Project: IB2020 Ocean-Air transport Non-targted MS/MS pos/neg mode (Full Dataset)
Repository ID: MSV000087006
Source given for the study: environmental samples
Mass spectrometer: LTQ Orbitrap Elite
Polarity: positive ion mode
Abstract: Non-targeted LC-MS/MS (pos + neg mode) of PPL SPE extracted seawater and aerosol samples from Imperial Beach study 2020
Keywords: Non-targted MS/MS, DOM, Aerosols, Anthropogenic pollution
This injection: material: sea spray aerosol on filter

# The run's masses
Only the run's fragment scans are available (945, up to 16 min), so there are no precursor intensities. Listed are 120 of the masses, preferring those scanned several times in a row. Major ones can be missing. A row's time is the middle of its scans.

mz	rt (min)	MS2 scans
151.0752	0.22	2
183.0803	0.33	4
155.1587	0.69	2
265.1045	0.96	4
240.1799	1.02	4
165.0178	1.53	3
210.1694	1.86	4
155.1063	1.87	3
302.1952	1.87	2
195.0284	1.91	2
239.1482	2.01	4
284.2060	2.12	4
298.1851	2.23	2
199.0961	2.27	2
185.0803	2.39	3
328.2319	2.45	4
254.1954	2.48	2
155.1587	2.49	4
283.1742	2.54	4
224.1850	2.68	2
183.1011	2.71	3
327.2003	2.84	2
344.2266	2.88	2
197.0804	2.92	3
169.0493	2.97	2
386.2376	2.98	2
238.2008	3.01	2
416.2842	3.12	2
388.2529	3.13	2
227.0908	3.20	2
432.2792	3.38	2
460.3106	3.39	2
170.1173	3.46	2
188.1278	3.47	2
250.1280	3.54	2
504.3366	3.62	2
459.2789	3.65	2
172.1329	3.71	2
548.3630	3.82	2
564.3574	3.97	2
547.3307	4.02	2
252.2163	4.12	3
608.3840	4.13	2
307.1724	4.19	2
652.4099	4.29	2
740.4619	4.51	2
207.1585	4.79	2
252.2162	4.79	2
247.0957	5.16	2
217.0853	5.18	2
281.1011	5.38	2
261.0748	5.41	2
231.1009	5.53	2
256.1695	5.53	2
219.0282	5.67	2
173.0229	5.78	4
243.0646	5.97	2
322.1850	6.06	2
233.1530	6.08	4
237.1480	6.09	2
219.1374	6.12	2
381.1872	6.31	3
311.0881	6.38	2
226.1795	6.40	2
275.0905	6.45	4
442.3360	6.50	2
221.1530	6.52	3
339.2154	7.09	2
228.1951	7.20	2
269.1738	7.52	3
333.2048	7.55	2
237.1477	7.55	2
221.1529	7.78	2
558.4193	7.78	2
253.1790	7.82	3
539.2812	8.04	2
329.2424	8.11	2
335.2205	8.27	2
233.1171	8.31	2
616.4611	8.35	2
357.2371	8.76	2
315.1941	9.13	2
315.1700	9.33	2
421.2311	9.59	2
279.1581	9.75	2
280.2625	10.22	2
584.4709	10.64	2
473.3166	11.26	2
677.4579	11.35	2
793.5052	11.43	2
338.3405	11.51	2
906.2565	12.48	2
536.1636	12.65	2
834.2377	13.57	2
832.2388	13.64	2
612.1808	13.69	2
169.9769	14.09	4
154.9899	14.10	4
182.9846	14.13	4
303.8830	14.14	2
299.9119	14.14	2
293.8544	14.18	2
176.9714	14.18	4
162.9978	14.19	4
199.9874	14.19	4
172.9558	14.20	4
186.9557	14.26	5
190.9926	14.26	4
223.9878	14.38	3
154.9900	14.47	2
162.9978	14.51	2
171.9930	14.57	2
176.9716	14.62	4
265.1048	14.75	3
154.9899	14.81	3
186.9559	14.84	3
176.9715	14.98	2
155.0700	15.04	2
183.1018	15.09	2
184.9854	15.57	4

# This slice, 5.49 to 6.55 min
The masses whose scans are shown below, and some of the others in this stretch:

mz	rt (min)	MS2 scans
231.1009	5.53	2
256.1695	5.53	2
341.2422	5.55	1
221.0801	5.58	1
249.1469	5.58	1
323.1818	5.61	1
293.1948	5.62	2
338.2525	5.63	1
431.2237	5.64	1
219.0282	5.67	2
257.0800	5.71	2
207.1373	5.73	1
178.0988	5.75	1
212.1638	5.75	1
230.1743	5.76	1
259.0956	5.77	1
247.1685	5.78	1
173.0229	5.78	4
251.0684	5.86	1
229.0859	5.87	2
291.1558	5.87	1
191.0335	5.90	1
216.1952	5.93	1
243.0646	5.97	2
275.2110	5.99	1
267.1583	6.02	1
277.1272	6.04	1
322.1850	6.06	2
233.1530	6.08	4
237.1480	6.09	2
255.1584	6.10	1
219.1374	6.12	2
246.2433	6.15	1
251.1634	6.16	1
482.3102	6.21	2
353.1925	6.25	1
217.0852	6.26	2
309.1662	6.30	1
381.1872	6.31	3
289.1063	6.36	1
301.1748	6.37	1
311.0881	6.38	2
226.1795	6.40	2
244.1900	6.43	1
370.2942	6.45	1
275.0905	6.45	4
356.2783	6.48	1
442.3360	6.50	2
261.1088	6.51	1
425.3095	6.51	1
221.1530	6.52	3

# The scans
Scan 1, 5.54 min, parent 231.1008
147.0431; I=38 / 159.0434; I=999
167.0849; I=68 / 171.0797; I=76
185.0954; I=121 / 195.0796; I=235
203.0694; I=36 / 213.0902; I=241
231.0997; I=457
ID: The ion is C14H15O3+. Estimated probability 1.00.
Peak formulas, by exact mass: 159.0434: C10H7O2+ loss of C4H8O; 167.0849: C13H11+ loss of CH2O2 + H2O; 171.0797: C12H11O+ loss of C2H4O2; 185.0954: C13H13O+ loss of CH2O2; 195.0796: C14H11O+ loss of 2 H2O; 213.0902: C14H13O2+ loss of H2O; 231.0997: C14H15O3+ precursor

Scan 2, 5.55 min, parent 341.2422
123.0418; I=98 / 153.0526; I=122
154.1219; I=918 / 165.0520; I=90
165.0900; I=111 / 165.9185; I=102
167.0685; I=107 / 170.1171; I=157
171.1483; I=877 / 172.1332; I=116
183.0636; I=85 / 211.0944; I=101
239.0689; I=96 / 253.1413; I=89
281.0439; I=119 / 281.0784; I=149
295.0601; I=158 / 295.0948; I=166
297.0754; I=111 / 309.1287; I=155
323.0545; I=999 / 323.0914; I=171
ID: C18H33N2O4+; most likely C18H32N2O4 as [M+H]+. No structure assigned.

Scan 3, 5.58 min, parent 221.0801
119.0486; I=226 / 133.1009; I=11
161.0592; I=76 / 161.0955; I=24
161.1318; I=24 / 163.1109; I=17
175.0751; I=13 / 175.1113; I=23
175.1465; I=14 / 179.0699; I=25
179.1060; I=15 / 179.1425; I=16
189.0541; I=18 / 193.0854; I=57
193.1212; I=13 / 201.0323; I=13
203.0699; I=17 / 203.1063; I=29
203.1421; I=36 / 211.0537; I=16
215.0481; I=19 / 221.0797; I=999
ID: The ion is C12H13O4+. Estimated probability 1.00.
Peak formulas, by exact mass: 119.0486: C8H7O+; 133.1009: C10H13+ loss of C2O4; 161.0592: C10H9O2+ loss of C2H4O2; 175.0751: C11H11O2+ loss of CH2O2; 179.0699: C10H11O3+ loss of C2H2O; 189.0541: C11H9O3+ loss of CH4O; 193.0854: C11H13O3+ loss of CO; 203.0699: C12H11O3+ loss of H2O; 221.0797: C12H13O4+ precursor

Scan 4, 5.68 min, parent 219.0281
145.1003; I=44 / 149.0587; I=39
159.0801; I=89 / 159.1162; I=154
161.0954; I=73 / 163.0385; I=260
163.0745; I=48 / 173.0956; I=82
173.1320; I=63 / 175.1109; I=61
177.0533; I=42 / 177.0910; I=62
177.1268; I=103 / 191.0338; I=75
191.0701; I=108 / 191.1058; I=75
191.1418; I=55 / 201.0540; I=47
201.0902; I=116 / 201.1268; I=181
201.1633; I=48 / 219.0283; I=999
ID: Precursor loses CO to 191.0338. No confident formula. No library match.

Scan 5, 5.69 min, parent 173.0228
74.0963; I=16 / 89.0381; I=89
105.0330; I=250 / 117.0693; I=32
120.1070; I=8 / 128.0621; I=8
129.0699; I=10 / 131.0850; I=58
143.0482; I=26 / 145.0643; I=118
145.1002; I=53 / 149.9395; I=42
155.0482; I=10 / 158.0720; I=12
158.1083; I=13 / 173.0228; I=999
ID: Best ion formula, uncertain: C10H5O3+. Estimated probability 0.53.
Peak formulas, by exact mass: 89.0381: C7H5+ loss of C3O3; 173.0228: C10H5O3+ precursor
Candidates for C10H4O3 [M+H]+, with the chance of each: naphtho[2,3-b]oxirene-2,7-dione, O=c1c2oc=2c(=O)c2ccccc12 7%; naphtho[1,2-b]oxirene-2,3-dione, O=c1c2oc=2c2ccccc2c1=O 4%; none of these 89%

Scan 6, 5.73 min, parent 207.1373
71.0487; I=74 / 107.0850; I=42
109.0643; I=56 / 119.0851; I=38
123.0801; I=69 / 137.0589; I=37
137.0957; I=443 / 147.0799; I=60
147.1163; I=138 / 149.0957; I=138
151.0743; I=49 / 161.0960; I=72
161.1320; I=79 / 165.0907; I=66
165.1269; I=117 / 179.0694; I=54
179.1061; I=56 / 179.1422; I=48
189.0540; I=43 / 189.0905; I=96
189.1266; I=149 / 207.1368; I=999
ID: The ion is C13H19O2+. Estimated probability 0.99.
Peak formulas, by exact mass: 71.0487: C4H7O+; 107.0850: C8H11+; 109.0643: C7H9O+ loss of C6H10O; 119.0851: C9H11+ loss of C4H8O2; 123.0801: C8H11O+ loss of C5H8O; 137.0589: C8H9O2+ loss of C5H10; 137.0957: C9H13O+ loss of C4H6O; 147.0799: C10H11O+ loss of C3H8O; 147.1163: C11H15+ loss of C2H4O2; 149.0957: C10H13O+ loss of C3H6O; 151.0743: C9H11O2+ loss of C4H8; 161.0960: C11H13O+ loss of C2H6O; 161.1320: C12H17+ loss of CH2O2; 165.0907: C10H13O2+ loss of C3H6; 165.1269: C11H17O+ loss of C2H2O; 179.1061: C11H15O2+ loss of C2H4; 179.1422: C12H19O+ loss of CO; 189.1266: C13H17O+ loss of H2O; 207.1368: C13H19O2+ precursor

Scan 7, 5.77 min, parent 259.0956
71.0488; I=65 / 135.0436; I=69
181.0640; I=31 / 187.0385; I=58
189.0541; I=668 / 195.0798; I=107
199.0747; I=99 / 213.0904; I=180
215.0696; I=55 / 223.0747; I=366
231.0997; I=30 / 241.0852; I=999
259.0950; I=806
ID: C15H15O4+; most likely C15H14O4 as [M+H]+. No structure assigned. Estimated probability 0.96.
Peak formulas, by exact mass: 71.0488: C4H7O+; 135.0436: C8H7O2+; 187.0385: C11H7O3+ loss of C4H8O; 189.0541: C11H9O3+ loss of C4H6O; 195.0798: C14H11O+ loss of CH2O2 + H2O; 199.0747: C13H11O2+ loss of C2H4O2; 213.0904: C14H13O2+ loss of CH2O2; 215.0696: C13H11O3+ loss of C2H4O; 223.0747: C15H11O2+ loss of 2 H2O; 241.0852: C15H13O3+ loss of H2O; 259.0950: C15H15O4+ precursor

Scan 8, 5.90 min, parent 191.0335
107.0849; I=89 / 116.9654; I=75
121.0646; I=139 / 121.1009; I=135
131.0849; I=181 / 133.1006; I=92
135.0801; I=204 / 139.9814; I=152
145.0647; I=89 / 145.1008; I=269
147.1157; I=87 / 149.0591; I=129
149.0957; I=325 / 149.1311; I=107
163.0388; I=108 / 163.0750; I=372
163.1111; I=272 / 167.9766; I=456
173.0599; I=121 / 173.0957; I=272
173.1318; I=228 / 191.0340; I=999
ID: The ion is C10H7O4+. This scan alone may not settle the call.

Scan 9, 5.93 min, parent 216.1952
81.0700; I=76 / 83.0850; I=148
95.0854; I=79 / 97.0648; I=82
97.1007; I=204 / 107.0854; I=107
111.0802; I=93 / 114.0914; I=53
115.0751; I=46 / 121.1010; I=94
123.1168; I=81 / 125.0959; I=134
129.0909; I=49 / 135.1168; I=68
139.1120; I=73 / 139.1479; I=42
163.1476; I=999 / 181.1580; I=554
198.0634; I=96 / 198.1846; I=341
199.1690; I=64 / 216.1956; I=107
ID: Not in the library, but it fragments like 3-hydroxylauric acid (CCCCCCCCCC(O)CC(=O)O) offset by -0.9840 = +HN -O. That gives C12H25NO2 ([M+H]+). Most simply O replaced by NH (such as acid to amide), position undetermined. The scaffold is a hypothesis.
Peak formulas, by exact mass: 81.0700: C6H9+; 83.0850: C6H11+; 95.0854: C7H11+; 97.0648: C6H9O+; 97.1007: C7H13+; 107.0854: C8H11+; 111.0802: C7H11O+; 114.0914: C6H12NO+; 115.0751: C6H11O2+; 121.1010: C9H13+; 123.1168: C9H15+; 129.0909: C7H13O2+ loss of C5H13N; 135.1168: C10H15+; 139.1120: C9H15O+; 139.1479: C10H19+ loss of C2H7NO2; 163.1476: C12H19+ loss of 2 H2O + NH3; 181.1580: C12H21O+ loss of H2O + NH3; 198.1846: C12H24NO+ loss of H2O; 199.1690: C12H23O2+ loss of NH3; 216.1956: C12H26NO2+ precursor

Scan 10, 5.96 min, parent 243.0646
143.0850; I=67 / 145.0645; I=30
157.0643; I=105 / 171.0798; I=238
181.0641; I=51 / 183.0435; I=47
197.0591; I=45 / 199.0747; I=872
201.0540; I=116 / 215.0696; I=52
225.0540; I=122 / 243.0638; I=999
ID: The ion is C14H11O4+. Estimated probability 0.99.
Peak formulas, by exact mass: 143.0850: C11H11+ loss of C3O4; 157.0643: C11H9O+ loss of C3H2O3; 171.0798: C12H11O+ loss of C2O3; 181.0641: C13H9O+ loss of CH2O3; 183.0435: C12H7O2+ loss of C2H4O2; 197.0591: C13H9O2+ loss of CH2O2; 199.0747: C13H11O2+ loss of CO2; 201.0540: C12H9O3+ loss of C2H2O; 215.0696: C13H11O3+ loss of CO; 225.0540: C14H9O3+ loss of H2O; 243.0638: C14H11O4+ precursor

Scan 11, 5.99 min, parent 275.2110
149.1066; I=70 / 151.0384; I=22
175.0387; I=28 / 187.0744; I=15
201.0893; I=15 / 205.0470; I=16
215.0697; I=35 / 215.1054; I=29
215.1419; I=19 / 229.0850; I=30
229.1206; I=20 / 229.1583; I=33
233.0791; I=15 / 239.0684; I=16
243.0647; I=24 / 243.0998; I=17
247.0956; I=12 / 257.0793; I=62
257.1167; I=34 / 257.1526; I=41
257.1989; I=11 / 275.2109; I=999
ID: C17H27N2O+; most likely C17H26N2O as [M+H]+. No structure assigned.

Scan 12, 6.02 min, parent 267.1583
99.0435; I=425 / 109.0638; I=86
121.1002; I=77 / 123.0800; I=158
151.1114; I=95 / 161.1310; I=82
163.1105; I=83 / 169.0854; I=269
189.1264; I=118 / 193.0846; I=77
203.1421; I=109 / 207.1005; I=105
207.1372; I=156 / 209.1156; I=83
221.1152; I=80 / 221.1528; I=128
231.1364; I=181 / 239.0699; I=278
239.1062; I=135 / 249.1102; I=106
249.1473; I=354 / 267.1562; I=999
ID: Precursor loses H2O to 249.1473, 2 H2O to 231.1364, CH2O2 to 221.1528, C2H4O2 to 207.1372. By mass alone: 169.0854 C9H13O3+, 151.1114 C10H15O+, 123.0800 C8H11O+, 121.1002 C9H13+, 99.0435 C5H7O2+. No confident formula. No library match.

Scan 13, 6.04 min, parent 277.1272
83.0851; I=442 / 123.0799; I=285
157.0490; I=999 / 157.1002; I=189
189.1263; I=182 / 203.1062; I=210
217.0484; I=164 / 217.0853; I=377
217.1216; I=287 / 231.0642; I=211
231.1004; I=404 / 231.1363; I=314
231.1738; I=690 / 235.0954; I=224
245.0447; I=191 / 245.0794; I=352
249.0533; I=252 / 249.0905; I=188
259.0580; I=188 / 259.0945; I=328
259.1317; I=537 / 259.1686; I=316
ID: Best ion formula, uncertain: C12H21O7+. This scan alone may not settle the call.

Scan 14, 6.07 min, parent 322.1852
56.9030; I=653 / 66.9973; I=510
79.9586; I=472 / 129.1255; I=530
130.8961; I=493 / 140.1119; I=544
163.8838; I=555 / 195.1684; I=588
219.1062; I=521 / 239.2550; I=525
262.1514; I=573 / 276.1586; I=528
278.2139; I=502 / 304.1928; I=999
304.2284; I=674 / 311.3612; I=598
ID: Best ion formula, uncertain: C14H28NO7+. This scan alone may not settle the call.

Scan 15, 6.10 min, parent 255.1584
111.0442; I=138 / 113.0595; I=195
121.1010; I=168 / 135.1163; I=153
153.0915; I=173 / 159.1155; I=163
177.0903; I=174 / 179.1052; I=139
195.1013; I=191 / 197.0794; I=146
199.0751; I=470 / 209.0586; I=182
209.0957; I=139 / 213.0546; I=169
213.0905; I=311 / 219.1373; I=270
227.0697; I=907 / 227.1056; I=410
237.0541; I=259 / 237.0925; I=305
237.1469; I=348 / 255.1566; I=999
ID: The ion is C14H23O4+. This scan alone may not settle the call.

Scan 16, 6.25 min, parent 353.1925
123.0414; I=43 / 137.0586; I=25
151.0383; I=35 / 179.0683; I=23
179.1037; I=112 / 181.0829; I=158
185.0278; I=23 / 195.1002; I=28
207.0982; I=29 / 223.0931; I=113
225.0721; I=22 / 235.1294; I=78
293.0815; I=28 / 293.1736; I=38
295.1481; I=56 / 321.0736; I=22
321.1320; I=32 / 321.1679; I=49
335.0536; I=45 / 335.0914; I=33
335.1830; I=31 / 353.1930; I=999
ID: Best ion formula, uncertain: C17H30NaO6+. Estimated probability 0.81.
Peak formulas, by exact mass: 123.0414: C5H8NaO2+; 137.0586: C8H9O2+; 151.0383: C8H7O3+; 179.1037: C9H16NaO2+; 181.0829: C8H14NaO3+; 195.1002: C11H15O3+; 207.0982: C10H16NaO3+; 223.0931: C10H16NaO4+; 225.0721: C9H14NaO5+; 235.1294: C12H20NaO3+; 293.1736: C17H25O4+; 353.1930: C17H30NaO6+ precursor

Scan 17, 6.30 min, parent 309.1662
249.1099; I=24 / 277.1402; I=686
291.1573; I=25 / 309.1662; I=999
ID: C15H26NaO5+; most likely C15H26O5 as [M+Na]+. No structure assigned. Estimated probability 0.74.
Peak formulas, by exact mass: 277.1402: C14H22NaO4+ loss of CH4O; 309.1662: C15H26NaO5+ precursor

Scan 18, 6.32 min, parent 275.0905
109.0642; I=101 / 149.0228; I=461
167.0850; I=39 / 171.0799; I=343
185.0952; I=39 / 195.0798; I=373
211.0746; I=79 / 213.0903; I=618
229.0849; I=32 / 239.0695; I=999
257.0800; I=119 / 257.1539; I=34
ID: C15H15O5+; most likely C15H14O5 as [M+H]+. No structure assigned. Estimated probability 0.81.
Peak formulas, by exact mass: 109.0642: C7H9O+; 149.0228: C8H5O3+; 171.0799: C12H11O+; 195.0798: C14H11O+ loss of CH4O4; 211.0746: C14H11O2+ loss of CH2O2 + H2O; 213.0903: C14H13O2+ loss of CH2O3; 239.0695: C15H11O3+ loss of 2 H2O; 257.0800: C15H13O4+ loss of H2O

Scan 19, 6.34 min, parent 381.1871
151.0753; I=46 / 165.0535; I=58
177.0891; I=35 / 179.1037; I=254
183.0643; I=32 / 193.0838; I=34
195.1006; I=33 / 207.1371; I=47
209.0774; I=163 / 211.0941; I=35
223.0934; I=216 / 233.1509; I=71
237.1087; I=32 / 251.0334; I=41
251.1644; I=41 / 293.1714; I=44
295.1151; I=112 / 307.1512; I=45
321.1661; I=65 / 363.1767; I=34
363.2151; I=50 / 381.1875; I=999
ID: Best ion formula, uncertain: C18H30NaO7+. Estimated probability 0.82.
Peak formulas, by exact mass: 151.0753: C9H11O2+; 165.0535: C9H9O3+; 179.1037: C9H16NaO2+; 183.0643: C9H11O4+; 195.1006: C11H15O3+; 207.1371: C13H19O2+; 209.0774: C9H14NaO4+; 211.0941: C9H16NaO4+; 223.0934: C10H16NaO4+; 233.1509: C13H22NaO2+; 237.1087: C11H18NaO4+; 293.1714: C15H26NaO4+ loss of C3H4O3; 307.1512: C15H24NaO5+ loss of C3H6O2; 321.1661: C16H26NaO5+ loss of C2H4O2; 363.1767: C18H28NaO6+ loss of H2O; 381.1875: C18H30NaO7+ precursor

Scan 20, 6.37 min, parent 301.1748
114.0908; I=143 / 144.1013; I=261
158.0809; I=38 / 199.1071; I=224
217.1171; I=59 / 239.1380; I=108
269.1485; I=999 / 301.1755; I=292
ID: The ion is C14H25N2O5+. Estimated probability 0.99.
Peak formulas, by exact mass: 114.0908: C6H12NO+; 144.1013: C7H14NO2+; 199.1071: C9H15N2O3+; 217.1171: C9H17N2O4+ loss of C5H8O; 239.1380: C12H19N2O3+ loss of C2H6O2; 269.1485: C13H21N2O4+ loss of CH4O; 301.1755: C14H25N2O5+ precursor

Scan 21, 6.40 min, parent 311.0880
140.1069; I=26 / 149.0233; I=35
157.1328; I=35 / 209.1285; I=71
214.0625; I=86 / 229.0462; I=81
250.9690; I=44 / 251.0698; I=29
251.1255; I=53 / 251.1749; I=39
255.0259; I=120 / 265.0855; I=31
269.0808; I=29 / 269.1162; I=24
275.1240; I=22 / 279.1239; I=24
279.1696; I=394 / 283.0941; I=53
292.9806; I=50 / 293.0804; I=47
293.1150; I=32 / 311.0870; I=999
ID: Best ion formula, uncertain: C16H16NaO5+.

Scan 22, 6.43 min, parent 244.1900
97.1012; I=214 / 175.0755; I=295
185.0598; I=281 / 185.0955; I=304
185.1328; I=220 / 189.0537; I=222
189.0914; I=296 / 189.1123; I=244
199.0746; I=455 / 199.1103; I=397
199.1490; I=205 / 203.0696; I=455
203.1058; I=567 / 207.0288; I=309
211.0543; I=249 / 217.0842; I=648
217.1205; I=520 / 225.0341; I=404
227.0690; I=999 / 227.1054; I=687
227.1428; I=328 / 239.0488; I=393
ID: Best ion formula, uncertain: C13H26NO3+. Some main peaks are unassigned, so the spectrum may be mixed.

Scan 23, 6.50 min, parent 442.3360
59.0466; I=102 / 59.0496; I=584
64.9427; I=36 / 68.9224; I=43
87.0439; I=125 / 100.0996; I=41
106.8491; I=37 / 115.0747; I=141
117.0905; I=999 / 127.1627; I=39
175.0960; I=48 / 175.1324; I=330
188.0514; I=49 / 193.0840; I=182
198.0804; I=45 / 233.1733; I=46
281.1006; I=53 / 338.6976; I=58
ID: Likely PPG (7), CC(O)COC(C)COC(C)COC(C)COC(C)COC(C)COC(C)CO or a close isomer (C21H44O8, [M+NH4]+). Estimated probability 0.88. Class: Organooxygen compounds.
Peak formulas, by exact mass: 59.0496: C3H7O+; 87.0439: C4H7O2+; 115.0747: C6H11O2+; 117.0905: C6H13O2+; 175.0960: C8H15O4+; 175.1324: C9H19O3+; 233.1733: C12H25O4+
Candidates for C21H44O8 [M+NH4]+, with the chance of each: PPG (7), CC(O)COC(C)COC(C)COC(C)COC(C)COC(C)COC(C)CO 49%; CC(O)COCC(C)OCC(C)OCC(C)OCC(C)OCC(C)OCC(C)O 6%; none of these 45%

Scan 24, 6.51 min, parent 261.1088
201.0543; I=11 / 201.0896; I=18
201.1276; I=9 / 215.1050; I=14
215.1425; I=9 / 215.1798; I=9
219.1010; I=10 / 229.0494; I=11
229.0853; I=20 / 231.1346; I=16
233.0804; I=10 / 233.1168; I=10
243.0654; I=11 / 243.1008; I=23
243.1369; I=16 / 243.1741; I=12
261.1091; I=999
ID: Best ion formula, uncertain: C13H18NaO4+. This scan alone may not settle the call.

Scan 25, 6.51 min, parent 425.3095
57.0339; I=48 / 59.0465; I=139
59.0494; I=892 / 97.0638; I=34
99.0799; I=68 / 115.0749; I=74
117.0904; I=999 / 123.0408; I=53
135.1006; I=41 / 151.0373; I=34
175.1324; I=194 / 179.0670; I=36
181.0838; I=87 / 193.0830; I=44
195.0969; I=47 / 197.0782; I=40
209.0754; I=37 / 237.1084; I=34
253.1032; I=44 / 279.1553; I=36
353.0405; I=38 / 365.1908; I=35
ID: Appears at about the same time as scan 23, and the two masses fit one molecule, C21H44O8, as [M+NH4]+ there and [M+H]+ here. Tentatively PPG (7), CC(O)COC(C)COC(C)COC(C)COC(C)COC(C)COC(C)CO (C21H44O8, [M+H]+). Estimated probability 0.65. Class: Organooxygen compounds.
Peak formulas, by exact mass: 57.0339: C3H5O+; 59.0494: C3H7O+; 99.0799: C6H11O+; 115.0749: C6H11O2+; 117.0904: C6H13O2+; 135.1006: C6H15O3+; 175.1324: C9H19O3+
Candidates for C21H44O8 [M+H]+, with the chance of each: PPG (7), CC(O)COC(C)COC(C)COC(C)COC(C)COC(C)COC(C)CO 65%; none of these 35%

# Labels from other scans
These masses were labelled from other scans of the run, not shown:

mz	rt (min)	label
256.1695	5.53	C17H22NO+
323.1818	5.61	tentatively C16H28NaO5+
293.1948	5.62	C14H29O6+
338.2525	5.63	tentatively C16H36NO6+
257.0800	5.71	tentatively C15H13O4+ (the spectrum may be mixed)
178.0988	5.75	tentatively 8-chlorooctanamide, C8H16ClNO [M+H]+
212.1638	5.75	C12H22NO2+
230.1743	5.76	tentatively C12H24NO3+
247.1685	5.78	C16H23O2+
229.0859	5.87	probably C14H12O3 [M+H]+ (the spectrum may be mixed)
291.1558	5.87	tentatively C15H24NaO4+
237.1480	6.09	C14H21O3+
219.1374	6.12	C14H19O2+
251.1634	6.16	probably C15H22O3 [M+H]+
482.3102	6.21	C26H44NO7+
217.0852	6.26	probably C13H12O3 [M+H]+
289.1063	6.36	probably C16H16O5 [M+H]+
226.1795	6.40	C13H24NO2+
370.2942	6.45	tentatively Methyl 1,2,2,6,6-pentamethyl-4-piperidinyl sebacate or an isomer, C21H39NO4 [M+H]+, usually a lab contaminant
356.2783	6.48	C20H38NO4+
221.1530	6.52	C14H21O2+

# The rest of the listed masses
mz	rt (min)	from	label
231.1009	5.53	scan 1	C14H15O3+
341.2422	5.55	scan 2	probably C18H32N2O4 [M+H]+
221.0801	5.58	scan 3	C12H13O4+
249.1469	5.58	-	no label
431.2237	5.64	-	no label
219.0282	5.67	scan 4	no label
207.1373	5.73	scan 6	C13H19O2+
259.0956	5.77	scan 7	probably C15H14O4 [M+H]+
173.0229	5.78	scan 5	tentatively C10H5O3+
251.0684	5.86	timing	probably [M+Na]+ of the molecule that gives 229.0859 (C14H12O3)
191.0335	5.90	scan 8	probably C10H7O4+
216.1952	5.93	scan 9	probably C12H25NO2 [M+H]+
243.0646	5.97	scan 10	C14H11O4+
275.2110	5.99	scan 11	probably C17H26N2O [M+H]+
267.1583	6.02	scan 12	no label
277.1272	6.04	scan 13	tentatively C12H21O7+
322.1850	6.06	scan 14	tentatively C14H28NO7+
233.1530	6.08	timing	probably [M+H-H2O]+ of the molecule that gives 251.1634 (C15H22O3)
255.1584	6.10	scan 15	probably C14H23O4+
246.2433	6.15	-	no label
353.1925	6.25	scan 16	tentatively C17H30NaO6+
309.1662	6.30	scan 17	probably C15H26O5 [M+Na]+
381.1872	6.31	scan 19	tentatively C18H30NaO7+
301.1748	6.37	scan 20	C14H25N2O5+
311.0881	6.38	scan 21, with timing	probably [M+Na]+ of the molecule that gives 289.1063 (C16H16O5)
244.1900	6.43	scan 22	tentatively C13H26NO3+ (the spectrum may be mixed)
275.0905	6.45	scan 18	probably C15H14O5 [M+H]+
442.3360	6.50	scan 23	likely PPG (7) or an isomer, C21H44O8 [M+NH4]+, usually a lab contaminant
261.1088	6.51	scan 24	tentatively C13H18NaO4+
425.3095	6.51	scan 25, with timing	probably [M+H]+ of the molecule that gives 442.3360 (likely PPG (7) or an isomer), usually a lab contaminant

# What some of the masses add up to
- At 5.87 min, 2 masses probably come from one molecule, C14H12O3: 229.0859 [M+H]+ and 251.0684 [M+Na]+.
- At 6.16 min, 2 masses probably come from one molecule, C15H22O3: 251.1634 [M+H]+ and 233.1530 [M+H-H2O]+.
- At 6.36 min, 2 masses probably come from one molecule, C16H16O5: 289.1063 [M+H]+ and 311.0881 [M+Na]+.
- At 6.50 min, 2 masses probably come from one molecule, likely PPG (7) or an isomer (C21H44O8), usually a lab contaminant: 442.3360 [M+NH4]+ and 425.3095 [M+H]+.